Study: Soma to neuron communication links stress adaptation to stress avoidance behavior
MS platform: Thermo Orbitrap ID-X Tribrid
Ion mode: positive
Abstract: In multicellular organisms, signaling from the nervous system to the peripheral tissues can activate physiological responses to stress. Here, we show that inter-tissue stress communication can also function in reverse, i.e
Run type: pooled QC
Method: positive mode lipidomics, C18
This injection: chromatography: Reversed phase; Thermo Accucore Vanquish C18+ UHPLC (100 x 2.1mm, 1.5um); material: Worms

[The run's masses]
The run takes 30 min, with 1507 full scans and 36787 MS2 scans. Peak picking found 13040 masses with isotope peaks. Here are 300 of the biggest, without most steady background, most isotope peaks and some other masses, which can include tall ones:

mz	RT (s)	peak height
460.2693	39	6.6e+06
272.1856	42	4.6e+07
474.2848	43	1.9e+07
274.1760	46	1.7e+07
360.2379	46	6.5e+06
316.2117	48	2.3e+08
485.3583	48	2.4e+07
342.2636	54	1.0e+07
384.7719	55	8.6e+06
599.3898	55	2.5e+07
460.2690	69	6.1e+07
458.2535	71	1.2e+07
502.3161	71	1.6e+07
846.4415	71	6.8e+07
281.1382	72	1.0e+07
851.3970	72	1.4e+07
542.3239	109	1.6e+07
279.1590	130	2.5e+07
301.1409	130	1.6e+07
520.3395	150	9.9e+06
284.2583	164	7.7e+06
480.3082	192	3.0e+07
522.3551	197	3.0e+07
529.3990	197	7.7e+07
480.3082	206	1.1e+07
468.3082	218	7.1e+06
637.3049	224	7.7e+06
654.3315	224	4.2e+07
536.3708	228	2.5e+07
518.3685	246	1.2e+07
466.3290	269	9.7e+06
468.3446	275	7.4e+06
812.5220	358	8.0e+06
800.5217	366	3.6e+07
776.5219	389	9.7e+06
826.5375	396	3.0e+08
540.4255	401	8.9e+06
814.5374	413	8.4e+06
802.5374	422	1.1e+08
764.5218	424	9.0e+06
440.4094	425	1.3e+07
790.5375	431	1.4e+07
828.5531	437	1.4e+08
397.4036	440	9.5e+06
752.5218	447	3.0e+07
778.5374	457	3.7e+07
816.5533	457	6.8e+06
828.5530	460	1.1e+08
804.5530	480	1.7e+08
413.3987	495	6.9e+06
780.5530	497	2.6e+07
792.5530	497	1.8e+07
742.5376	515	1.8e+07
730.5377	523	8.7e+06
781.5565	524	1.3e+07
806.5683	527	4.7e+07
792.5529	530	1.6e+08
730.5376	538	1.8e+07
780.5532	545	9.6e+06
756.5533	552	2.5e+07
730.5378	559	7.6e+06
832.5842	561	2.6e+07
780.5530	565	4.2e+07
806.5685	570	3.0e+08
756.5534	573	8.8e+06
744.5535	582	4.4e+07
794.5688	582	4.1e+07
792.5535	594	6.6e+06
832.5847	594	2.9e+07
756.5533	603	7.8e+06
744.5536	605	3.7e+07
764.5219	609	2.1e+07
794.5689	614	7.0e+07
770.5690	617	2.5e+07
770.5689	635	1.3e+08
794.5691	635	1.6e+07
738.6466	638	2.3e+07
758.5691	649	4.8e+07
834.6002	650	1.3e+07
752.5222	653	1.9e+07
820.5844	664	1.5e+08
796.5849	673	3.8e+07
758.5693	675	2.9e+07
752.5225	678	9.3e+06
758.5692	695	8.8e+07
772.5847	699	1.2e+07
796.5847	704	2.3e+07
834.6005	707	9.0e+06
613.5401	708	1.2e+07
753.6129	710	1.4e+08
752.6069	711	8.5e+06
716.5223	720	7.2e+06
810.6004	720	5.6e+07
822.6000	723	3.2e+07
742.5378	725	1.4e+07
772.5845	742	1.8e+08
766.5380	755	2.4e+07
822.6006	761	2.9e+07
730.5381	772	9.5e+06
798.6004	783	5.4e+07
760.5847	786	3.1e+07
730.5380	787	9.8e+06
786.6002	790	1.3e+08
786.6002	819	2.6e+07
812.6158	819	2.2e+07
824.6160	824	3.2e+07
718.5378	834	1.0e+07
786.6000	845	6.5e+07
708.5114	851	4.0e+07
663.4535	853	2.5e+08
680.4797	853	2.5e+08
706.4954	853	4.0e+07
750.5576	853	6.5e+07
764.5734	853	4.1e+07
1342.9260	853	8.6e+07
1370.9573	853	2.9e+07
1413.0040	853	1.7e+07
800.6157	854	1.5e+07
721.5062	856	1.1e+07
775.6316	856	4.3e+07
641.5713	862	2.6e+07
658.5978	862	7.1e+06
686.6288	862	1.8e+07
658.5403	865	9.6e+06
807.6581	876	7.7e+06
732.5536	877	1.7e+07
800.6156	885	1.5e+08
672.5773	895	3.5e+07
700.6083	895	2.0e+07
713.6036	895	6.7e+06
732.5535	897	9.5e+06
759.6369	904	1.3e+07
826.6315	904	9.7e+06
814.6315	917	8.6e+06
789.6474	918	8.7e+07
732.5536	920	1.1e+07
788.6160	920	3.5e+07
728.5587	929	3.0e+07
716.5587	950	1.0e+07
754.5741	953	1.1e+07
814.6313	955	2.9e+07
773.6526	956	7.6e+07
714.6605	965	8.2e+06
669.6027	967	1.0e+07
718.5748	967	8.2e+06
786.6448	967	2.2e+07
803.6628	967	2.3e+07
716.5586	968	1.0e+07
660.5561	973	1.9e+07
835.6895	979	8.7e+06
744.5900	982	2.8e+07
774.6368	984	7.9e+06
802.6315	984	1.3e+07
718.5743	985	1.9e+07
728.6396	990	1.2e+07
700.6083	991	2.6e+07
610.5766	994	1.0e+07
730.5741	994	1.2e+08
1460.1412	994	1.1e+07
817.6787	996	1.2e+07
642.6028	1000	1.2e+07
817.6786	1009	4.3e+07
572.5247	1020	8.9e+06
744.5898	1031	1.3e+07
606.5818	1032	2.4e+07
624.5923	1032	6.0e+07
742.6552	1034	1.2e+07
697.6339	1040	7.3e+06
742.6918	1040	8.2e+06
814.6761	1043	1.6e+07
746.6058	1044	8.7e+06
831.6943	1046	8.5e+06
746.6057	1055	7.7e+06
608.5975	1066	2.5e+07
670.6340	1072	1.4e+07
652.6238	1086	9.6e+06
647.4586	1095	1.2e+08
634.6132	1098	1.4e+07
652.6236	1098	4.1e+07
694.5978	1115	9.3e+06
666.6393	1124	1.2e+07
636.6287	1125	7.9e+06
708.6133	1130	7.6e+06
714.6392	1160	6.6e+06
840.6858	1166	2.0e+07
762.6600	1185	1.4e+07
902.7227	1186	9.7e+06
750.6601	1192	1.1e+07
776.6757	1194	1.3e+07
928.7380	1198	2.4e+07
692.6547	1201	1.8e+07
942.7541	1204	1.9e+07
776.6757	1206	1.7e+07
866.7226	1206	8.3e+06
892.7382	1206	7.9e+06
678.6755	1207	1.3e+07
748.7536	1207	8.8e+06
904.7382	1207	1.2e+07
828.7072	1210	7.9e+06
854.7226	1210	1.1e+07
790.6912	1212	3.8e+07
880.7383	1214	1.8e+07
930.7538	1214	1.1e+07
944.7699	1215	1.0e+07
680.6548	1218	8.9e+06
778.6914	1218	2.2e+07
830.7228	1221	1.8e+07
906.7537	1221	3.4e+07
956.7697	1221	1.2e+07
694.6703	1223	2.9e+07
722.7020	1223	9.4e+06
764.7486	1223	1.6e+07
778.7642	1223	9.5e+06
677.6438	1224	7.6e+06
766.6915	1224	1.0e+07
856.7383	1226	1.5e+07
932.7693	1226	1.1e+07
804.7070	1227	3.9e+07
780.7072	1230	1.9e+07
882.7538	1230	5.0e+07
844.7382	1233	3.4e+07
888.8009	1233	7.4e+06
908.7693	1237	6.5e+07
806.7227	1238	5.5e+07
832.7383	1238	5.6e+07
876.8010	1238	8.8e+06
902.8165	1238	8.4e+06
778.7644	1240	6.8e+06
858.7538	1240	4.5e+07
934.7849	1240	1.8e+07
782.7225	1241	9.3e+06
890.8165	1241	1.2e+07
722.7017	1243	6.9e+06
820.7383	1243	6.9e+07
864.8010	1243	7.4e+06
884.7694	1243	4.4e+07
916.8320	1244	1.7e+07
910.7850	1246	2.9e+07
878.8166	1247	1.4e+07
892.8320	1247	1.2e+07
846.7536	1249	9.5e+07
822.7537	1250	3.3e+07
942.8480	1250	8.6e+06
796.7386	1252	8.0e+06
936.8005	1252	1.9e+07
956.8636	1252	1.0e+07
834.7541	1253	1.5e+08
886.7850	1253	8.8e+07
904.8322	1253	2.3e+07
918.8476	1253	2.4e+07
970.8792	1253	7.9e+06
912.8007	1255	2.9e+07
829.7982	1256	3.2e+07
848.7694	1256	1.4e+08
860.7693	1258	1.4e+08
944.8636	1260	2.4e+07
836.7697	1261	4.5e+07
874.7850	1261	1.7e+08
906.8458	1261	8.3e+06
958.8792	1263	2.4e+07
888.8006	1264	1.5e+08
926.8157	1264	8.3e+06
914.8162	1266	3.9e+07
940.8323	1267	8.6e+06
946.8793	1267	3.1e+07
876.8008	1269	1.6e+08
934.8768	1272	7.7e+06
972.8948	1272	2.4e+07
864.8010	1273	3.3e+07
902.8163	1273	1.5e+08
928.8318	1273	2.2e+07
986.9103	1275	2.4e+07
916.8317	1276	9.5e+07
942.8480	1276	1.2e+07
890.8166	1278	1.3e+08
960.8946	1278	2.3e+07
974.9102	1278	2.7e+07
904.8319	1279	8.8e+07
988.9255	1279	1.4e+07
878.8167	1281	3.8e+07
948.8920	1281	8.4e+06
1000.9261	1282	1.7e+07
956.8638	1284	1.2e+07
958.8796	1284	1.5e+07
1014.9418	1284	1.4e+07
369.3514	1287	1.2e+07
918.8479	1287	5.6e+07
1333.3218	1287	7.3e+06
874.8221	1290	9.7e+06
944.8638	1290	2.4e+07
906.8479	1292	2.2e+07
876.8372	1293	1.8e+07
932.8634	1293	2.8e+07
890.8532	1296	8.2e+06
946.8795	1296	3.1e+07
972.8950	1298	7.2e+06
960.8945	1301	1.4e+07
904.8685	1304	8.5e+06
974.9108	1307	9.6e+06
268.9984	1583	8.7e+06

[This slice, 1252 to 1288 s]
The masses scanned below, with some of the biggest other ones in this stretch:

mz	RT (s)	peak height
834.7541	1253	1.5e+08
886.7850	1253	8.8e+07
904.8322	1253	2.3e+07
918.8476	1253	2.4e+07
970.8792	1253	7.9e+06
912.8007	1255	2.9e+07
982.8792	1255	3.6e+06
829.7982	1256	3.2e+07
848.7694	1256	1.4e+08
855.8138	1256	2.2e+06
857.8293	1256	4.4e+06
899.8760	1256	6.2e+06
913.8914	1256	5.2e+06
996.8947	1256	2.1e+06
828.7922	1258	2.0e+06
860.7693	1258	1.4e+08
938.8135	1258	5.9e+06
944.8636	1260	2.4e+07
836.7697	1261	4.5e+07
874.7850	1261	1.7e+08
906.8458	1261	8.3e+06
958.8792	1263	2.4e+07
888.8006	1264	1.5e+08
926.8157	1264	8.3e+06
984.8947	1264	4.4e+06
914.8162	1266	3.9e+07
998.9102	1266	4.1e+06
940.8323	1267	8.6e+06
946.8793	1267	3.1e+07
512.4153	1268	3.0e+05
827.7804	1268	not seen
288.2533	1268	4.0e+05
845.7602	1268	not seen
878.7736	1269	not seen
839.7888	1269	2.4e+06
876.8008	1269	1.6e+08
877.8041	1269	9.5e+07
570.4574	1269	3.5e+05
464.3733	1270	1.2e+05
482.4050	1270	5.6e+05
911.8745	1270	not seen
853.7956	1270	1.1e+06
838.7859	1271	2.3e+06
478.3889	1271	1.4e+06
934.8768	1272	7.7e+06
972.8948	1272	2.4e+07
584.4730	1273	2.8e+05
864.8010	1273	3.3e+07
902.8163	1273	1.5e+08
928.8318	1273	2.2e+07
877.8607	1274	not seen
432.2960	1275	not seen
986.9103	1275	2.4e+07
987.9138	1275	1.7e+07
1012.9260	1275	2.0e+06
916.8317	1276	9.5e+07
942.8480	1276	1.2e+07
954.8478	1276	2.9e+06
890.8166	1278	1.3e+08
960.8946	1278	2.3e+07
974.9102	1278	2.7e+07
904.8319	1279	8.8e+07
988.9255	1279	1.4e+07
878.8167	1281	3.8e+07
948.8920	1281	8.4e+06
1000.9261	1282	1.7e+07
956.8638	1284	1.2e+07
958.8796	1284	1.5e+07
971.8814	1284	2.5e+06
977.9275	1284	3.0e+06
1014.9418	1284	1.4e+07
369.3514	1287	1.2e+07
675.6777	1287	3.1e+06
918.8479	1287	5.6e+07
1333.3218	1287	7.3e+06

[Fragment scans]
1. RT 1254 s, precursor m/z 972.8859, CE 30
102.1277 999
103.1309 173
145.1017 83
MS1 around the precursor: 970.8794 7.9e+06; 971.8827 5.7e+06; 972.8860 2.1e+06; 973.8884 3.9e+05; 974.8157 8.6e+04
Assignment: Tentative composition C62H116NO6+. What was isolated is the M+2 isotope of that ion. Confidence 0.83.

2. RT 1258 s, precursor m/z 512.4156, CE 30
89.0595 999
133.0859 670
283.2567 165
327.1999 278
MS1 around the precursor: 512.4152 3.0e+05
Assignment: Ion C26H58NO8+, likely [M+NH4]+ of C26H54O8; structure open. Confidence 0.95.
Assigned peaks: 89.0595 C4H9O2+ | 133.0859 C6H13O3+ | 327.1999 C14H31O8+

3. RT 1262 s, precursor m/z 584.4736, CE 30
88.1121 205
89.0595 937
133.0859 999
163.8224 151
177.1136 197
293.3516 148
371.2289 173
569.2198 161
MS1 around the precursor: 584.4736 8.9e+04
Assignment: Ion formula C30H66NO9+; adduct and structure open. Confidence 0.97.
Assigned peaks: 89.0595 C4H9O2+ | 133.0859 C6H13O3+ | 177.1136 C11H15NO+•

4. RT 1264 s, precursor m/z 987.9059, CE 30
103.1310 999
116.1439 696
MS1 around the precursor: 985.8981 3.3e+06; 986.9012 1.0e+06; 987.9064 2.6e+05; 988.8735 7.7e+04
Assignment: Tentative composition C62H119N2O6+. This ion alone may not settle the call. Much of the strong signal is not assigned to this ion.

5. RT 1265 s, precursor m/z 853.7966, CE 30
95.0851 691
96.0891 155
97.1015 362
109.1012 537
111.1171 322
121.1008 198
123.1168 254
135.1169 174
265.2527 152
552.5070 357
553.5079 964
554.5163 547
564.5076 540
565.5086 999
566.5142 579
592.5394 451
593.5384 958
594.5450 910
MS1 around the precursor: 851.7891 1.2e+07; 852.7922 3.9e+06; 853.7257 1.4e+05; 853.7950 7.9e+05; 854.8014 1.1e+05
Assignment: Ion formula C52H105N2O6+; adduct and structure open. This ion alone may not settle the call. Confidence 0.95.
Assigned peaks: 95.0851 C7H11+ | 97.1015 C7H13+ | 109.1012 C8H13+ | 111.1171 C8H15+ | 121.1008 C9H13+ | 123.1168 C9H15+ | 135.1169 C10H15+ | 265.2527 C18H33O+ | 566.5142 C35H68NO4+ | 594.5450 C37H72NO4+

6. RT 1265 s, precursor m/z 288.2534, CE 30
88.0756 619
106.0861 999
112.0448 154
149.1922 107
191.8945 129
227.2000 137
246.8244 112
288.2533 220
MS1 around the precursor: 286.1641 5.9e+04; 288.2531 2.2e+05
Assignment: Lauryl diethanolamide, CCCCCCCCCCCC(=O)N(CCO)CCO or a close isomer (C16H33NO3, [M+H]+). Confidence 0.97.
Assigned peaks: 88.0756 C4H10NO+ | 106.0861 C4H12NO2+ | 227.2000 C14H27O2+ | 288.2533 precursor
Candidates for C16H33NO3 [M+H]+, with the chance of each: Lauryl diethanolamide, CCCCCCCCCCCC(=O)N(CCO)CCO 0.16 | none of these 0.84

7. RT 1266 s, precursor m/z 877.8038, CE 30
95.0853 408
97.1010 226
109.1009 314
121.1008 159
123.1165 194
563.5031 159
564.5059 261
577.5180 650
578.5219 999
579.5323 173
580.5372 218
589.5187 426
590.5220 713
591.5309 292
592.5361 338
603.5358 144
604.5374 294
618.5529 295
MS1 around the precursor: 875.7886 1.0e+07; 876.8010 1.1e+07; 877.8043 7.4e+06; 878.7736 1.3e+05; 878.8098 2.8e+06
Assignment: Ion formula C55H106NO6+; adduct and structure open. What was isolated is the M+1 isotope of that ion.

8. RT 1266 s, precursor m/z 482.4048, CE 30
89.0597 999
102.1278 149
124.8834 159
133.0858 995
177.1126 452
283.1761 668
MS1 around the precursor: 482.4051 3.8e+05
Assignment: Ion C25H56NO7+, likely [M+NH4]+ of C25H52O7; structure open. Confidence 0.93. Class: Organooxygen compounds.
Candidates for C25H52O7 [M+NH4]+, with the chance of each: CCCCCCCCCCCCCOCCOCCOCCOCCOCCOCCO 0.28 | CCCCCCCCCCCC(C)OCCOCCOCCOCCOCCOCCO (in silico) 0.06 | none of these 0.66

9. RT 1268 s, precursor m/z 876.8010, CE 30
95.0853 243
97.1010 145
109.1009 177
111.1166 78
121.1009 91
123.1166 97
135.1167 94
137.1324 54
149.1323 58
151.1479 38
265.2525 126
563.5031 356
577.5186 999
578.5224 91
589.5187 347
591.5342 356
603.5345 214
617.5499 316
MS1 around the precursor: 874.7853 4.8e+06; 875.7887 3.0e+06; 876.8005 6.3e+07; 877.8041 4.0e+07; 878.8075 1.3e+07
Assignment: triacylglycerol; TG 52:2; C55H102O6; [M+NH4]+. Sum composition; the individual chains are not resolved.
Assigned peaks: 95.0853 C7H11+ | 97.1010 C7H13+ | 109.1009 C8H13+ | 111.1166 C8H15+ | 121.1009 C9H13+ | 123.1166 C9H15+ | 135.1167 C10H15+ | 137.1324 C10H17+ | 149.1323 C11H17+ | 265.2525 C18H33O+ | 563.5031 C36H67O4+ | 577.5186 C37H69O4+ | 589.5187 C38H69O4+ | 591.5342 C38H71O4+ | 603.5345 C39H71O4+ | 617.5499 C40H73O4+

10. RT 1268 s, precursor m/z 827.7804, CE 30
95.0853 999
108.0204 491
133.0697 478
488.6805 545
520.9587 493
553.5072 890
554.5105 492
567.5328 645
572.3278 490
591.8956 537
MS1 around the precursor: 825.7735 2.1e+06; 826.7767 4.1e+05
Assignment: Tentative composition C50H103N2O6+. This ion alone may not settle the call.

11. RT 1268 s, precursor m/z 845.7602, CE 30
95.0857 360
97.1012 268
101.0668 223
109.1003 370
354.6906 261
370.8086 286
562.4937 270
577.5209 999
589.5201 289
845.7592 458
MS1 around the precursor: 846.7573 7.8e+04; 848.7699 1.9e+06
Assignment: Tentative composition C54H101O6+.

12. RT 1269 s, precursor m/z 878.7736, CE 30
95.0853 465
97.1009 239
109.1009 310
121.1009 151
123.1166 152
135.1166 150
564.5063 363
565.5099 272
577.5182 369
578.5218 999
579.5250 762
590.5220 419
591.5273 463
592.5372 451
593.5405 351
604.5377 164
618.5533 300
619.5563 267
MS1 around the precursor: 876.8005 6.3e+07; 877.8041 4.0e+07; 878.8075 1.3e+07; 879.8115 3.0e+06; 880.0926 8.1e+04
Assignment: Small ions: 135.1166 C10H15+, 123.1166 C9H15+, 121.1009 C9H13+, 109.1009 C8H13+, 97.1009 C7H13+, 95.0853 C7H11+.

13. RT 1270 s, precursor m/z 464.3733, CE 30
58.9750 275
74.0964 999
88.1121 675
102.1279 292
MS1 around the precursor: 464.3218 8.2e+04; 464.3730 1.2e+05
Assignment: Ion formula C28H50NO4+; adduct and structure open. Confidence 0.92.
Assigned peaks: 74.0964 C4H12N+ | 88.1121 C5H14N+ | 102.1279 C6H16N+

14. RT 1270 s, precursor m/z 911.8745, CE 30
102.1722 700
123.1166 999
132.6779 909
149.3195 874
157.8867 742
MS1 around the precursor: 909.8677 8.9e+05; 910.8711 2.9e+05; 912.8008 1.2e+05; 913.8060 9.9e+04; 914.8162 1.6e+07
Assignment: Tentative composition C56H115N2O6+. This ion alone may not settle the call. Much of the strong signal is not assigned to this ion.

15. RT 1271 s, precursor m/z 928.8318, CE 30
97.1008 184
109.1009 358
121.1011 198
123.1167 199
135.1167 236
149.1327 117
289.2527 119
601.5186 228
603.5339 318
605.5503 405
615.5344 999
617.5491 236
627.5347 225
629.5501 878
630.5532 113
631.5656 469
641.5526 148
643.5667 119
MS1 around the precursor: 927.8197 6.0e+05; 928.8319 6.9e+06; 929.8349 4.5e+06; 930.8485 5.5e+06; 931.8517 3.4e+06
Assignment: [M+NH4]+ of TG 56:4, C59H106O6 (rule-based lipid annotation).
Assigned peaks: 97.1008 C7H13+ | 109.1009 C8H13+ | 121.1011 C9H13+ | 123.1167 C9H15+ | 135.1167 C10H15+ | 149.1327 C11H17+ | 289.2527 C20H33O+ | 601.5186 C39H69O4+ | 603.5339 C39H71O4+ | 605.5503 C39H73O4+ | 615.5344 C40H71O4+ | 617.5491 C40H73O4+ | 627.5347 C41H71O4+ | 629.5501 C41H73O4+ | 631.5656 C41H75O4+

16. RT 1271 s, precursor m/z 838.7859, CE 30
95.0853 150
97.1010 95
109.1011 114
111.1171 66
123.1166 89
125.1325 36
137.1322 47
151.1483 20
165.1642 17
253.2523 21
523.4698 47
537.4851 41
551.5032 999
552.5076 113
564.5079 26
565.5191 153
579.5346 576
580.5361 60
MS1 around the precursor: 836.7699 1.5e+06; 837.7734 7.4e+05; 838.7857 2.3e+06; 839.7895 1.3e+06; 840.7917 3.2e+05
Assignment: triacylglycerol; TG 49:0; C52H100O6; [M+NH4]+.
Assigned peaks: 95.0853 C7H11+ | 97.1010 C7H13+ | 109.1011 C8H13+ | 111.1171 C8H15+ | 123.1166 C9H15+ | 137.1322 C10H17+ | 523.4698 C33H63O4+ | 537.4851 C34H65O4+ | 551.5032 C35H67O4+ | 565.5191 C36H69O4+ | 579.5346 C37H71O4+

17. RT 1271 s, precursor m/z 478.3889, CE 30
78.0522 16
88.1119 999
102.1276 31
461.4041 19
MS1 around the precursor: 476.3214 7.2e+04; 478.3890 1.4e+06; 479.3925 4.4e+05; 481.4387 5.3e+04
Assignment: Ion formula C29H52NO4+; adduct and structure open. Confidence 0.92.
Assigned peaks: 88.1119 C5H14N+

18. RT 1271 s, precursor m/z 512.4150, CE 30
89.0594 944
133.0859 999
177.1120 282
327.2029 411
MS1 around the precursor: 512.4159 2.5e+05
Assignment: Ion C26H58NO8+, likely [M+NH4]+ of C26H54O8; structure open. Confidence 0.96.
Assigned peaks: 89.0594 C4H9O2+ | 133.0859 C6H13O3+ | 177.1120 C8H17O4+

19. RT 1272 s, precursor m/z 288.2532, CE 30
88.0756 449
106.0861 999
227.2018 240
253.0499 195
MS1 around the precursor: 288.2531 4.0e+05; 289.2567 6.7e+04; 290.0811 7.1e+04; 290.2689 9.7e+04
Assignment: Lauryl diethanolamide, CCCCCCCCCCCC(=O)N(CCO)CCO or a close isomer (C16H33NO3, [M+H]+). Confidence 0.99.
Assigned peaks: 88.0756 C4H10NO+ | 106.0861 C4H12NO2+
Candidates for C16H33NO3 [M+H]+, with the chance of each: Lauryl diethanolamide, CCCCCCCCCCCC(=O)N(CCO)CCO 0.16 | none of these 0.84

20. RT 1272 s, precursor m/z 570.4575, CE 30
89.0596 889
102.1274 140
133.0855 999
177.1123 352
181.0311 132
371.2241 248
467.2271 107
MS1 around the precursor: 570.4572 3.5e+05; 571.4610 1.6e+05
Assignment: Ion C29H64NO9+, likely [M+NH4]+ of C29H60O9; structure open. Confidence 0.94.
Assigned peaks: 89.0596 C4H9O2+ | 133.0855 C6H13O3+ | 177.1123 C8H17O4+
Candidates for C29H60O9 [M+NH4]+, with the chance of each: CCCCCCCCCCCC(C)OCCOCCOCCOCCOCCOCCOCCOCCO 0.26 | CCCCCCCCCCCCCOCCOCCOCCOCCOCCOCCOCCOCCO 0.14 | CCCCCCCCCCC(CC)OCCOCCOCCOCCOCCOCCOCCOCCO (in silico) 0.04 | CCCCCCC(CCCCCC)OCCOCCOCCOCCOCCOCCOCCOCCO (in silico) 0.03 | none of these 0.53

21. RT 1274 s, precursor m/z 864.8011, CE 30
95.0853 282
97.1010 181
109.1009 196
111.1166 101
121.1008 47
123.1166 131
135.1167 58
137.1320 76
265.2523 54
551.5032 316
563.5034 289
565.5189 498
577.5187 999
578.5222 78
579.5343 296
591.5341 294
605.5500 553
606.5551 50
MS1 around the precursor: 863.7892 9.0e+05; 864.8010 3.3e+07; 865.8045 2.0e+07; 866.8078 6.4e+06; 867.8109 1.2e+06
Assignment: [M+NH4]+ of TG 51:1, C54H102O6 (rule-based lipid annotation).
Assigned peaks: 95.0853 C7H11+ | 97.1010 C7H13+ | 109.1009 C8H13+ | 111.1166 C8H15+ | 121.1008 C9H13+ | 123.1166 C9H15+ | 135.1167 C10H15+ | 137.1320 C10H17+ | 265.2523 C18H33O+ | 551.5032 C35H67O4+ | 563.5034 C36H67O4+ | 565.5189 C36H69O4+ | 577.5187 C37H69O4+ | 579.5343 C37H71O4+ | 591.5341 C38H71O4+ | 605.5500 C39H73O4+

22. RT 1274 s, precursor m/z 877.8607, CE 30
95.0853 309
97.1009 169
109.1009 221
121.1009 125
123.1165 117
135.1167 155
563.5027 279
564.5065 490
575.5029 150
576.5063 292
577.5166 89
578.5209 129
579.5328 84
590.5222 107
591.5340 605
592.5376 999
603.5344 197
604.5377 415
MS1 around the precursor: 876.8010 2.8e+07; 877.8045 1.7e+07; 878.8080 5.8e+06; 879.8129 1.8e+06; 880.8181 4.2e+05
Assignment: Small ions: 135.1167 C10H15+, 123.1165 C9H15+, 121.1009 C9H13+, 109.1009 C8H13+, 97.1009 C7H13+, 95.0853 C7H11+.

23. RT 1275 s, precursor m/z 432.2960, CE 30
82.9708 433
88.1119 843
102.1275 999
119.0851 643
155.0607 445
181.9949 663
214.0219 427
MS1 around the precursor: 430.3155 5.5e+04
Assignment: Tentative composition C22H42NO7+. This scan alone may not settle the call. Confidence 0.71.
Assigned peaks: 88.1119 C5H14N+ | 102.1275 C6H16N+ | 119.0851 C9H11+

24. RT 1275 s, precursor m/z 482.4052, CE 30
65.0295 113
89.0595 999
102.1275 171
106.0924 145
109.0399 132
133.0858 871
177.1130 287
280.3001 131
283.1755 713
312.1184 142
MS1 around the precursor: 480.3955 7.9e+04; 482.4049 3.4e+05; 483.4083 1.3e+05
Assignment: Ion C25H56NO7+, likely [M+NH4]+ of C25H52O7; structure open. Confidence 0.91. Class: Organooxygen compounds.
Assigned peaks: 283.1755 C12H27O7+
Candidates for C25H52O7 [M+NH4]+, with the chance of each: CCCCCCCCCCCCCOCCOCCOCCOCCOCCOCCO 0.28 | CCCCCCCCCCCC(C)OCCOCCOCCOCCOCCOCCO (in silico) 0.06 | none of these 0.66

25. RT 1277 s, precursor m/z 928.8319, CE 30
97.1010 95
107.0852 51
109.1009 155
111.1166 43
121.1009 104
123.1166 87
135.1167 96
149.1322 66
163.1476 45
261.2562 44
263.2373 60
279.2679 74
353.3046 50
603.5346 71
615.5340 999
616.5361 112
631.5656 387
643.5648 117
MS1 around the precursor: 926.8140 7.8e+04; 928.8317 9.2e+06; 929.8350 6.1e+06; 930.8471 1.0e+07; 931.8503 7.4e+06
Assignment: Lipid: TG 56:4 (C59H106O6, [M+NH4]+). Sum composition; the individual chains are not resolved.
Assigned peaks: 97.1010 C7H13+ | 107.0852 C8H11+ | 109.1009 C8H13+ | 111.1166 C8H15+ | 121.1009 C9H13+ | 123.1166 C9H15+ | 135.1167 C10H15+ | 149.1322 C11H17+ | 163.1476 C12H19+ | 261.2562 C19H33+ | 263.2373 C18H31O+ | 279.2679 C19H35O+ | 353.3046 C22H41O3+ | 603.5346 C39H71O4+ | 615.5340 C40H71O4+ | 631.5656 C41H75O4+ | 643.5648 C42H75O4+

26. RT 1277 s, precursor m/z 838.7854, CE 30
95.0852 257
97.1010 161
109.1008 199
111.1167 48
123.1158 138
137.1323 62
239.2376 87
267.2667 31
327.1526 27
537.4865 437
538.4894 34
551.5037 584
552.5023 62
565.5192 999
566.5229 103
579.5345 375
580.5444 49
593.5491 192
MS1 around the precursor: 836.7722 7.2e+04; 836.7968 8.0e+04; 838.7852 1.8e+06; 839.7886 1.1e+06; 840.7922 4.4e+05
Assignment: Level 3: TG 49:0 | C52H100O6 | [M+NH4]+.
Assigned peaks: 95.0852 C7H11+ | 97.1010 C7H13+ | 109.1008 C8H13+ | 111.1167 C8H15+ | 123.1158 C9H15+ | 137.1323 C10H17+ | 537.4865 C34H65O4+ | 551.5037 C35H67O4+ | 565.5192 C36H69O4+ | 579.5345 C37H71O4+ | 593.5491 C38H73O4+

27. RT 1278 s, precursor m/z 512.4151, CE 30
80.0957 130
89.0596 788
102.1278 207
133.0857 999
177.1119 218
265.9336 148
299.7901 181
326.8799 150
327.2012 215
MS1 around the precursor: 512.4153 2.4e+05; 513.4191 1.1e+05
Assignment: Ion formula C26H58NO8+; adduct and structure open. Confidence 0.99. Class: Organooxygen compounds.
Assigned peaks: 89.0596 C4H9O2+ | 133.0857 C6H13O3+ | 177.1119 C8H17O4+ | 327.2012 C14H31O8+

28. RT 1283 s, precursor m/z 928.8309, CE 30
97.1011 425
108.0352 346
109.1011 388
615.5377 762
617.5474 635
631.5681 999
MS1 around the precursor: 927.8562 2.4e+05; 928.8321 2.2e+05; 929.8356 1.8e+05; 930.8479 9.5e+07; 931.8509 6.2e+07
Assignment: Ion formula C59H110NO6+; adduct and structure open.

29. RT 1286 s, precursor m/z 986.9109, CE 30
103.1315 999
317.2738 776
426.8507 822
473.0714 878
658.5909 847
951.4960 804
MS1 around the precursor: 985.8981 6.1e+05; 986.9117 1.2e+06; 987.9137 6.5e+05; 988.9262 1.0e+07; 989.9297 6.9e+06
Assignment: Tentative composition C63H120NO6+.

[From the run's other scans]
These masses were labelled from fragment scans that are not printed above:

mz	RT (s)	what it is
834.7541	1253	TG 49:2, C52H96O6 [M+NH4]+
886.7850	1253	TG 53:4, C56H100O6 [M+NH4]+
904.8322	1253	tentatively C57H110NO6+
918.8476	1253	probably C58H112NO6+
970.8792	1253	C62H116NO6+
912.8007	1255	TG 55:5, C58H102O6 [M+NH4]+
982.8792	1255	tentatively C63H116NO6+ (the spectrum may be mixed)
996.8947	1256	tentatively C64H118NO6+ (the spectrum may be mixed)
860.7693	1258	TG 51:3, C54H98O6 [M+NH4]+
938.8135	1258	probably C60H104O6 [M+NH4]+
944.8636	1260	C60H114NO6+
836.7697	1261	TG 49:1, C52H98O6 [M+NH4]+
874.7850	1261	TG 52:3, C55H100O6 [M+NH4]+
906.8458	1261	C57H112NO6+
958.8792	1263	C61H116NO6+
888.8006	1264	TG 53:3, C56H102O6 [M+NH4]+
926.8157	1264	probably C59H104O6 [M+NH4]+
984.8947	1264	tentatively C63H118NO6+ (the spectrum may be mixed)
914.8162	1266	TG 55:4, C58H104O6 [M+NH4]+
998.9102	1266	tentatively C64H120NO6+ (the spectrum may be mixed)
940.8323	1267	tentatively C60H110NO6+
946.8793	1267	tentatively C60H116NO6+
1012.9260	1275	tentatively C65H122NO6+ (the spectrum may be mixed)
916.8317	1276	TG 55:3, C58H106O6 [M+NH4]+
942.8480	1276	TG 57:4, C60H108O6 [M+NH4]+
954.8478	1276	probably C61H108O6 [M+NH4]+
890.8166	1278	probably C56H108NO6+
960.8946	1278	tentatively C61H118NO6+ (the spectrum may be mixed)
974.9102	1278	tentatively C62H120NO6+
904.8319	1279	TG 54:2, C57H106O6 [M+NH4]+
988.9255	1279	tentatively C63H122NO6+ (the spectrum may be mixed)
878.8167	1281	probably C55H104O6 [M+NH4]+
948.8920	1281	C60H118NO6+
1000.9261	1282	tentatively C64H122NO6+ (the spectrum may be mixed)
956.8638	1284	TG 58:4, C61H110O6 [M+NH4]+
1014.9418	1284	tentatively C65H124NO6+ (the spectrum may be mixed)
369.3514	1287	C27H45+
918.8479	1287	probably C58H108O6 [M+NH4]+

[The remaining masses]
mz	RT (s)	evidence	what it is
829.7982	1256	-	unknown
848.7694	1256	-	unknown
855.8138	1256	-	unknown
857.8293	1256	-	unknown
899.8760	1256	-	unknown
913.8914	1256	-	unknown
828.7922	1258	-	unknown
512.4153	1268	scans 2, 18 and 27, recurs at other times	probably C26H54O8 [M+NH4]+ (perhaps background, or a peak's tail)
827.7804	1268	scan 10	tentatively C50H103N2O6+ (not in the survey scan, so doubtful)
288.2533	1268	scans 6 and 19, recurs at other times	Lauryl diethanolamide or an isomer, C16H33NO3 [M+H]+, usually a lab contaminant (perhaps background, or a peak's tail)
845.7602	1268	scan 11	tentatively C54H101O6+ (not in the survey scan, so doubtful)
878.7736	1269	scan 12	unknown
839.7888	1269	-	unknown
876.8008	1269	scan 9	TG 52:2, C55H102O6 [M+NH4]+
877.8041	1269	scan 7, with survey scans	probably an isotope peak of 876.8008
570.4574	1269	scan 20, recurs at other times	probably C29H60O9 [M+NH4]+ (perhaps background, or a peak's tail)
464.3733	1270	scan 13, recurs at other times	C28H50NO4+ (perhaps background, or a peak's tail)
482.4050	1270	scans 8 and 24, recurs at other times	probably C25H52O7 [M+NH4]+ (perhaps background, or a peak's tail)
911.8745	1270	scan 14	tentatively C56H115N2O6+ (the spectrum may be mixed) (not in the survey scan, so doubtful)
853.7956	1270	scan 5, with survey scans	probably an isotope peak of 850.7852, and not the ion that its scan alone suggests
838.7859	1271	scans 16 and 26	TG 49:0, C52H100O6 [M+NH4]+
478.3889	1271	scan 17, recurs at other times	C29H52NO4+ (perhaps background, or a peak's tail)
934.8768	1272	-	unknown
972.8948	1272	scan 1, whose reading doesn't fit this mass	unknown
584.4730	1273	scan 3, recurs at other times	C30H66NO9+ (perhaps background, or a peak's tail)
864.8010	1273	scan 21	TG 51:1, C54H102O6 [M+NH4]+
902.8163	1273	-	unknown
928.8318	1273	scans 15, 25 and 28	TG 56:4, C59H106O6 [M+NH4]+
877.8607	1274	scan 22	unknown
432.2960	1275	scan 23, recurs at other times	tentatively C22H42NO7+ (not in the survey scan, so doubtful) (perhaps background, or a peak's tail)
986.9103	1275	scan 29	tentatively C63H120NO6+
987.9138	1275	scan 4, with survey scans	probably an isotope peak of 986.9103, and not the ion that its scan alone suggests
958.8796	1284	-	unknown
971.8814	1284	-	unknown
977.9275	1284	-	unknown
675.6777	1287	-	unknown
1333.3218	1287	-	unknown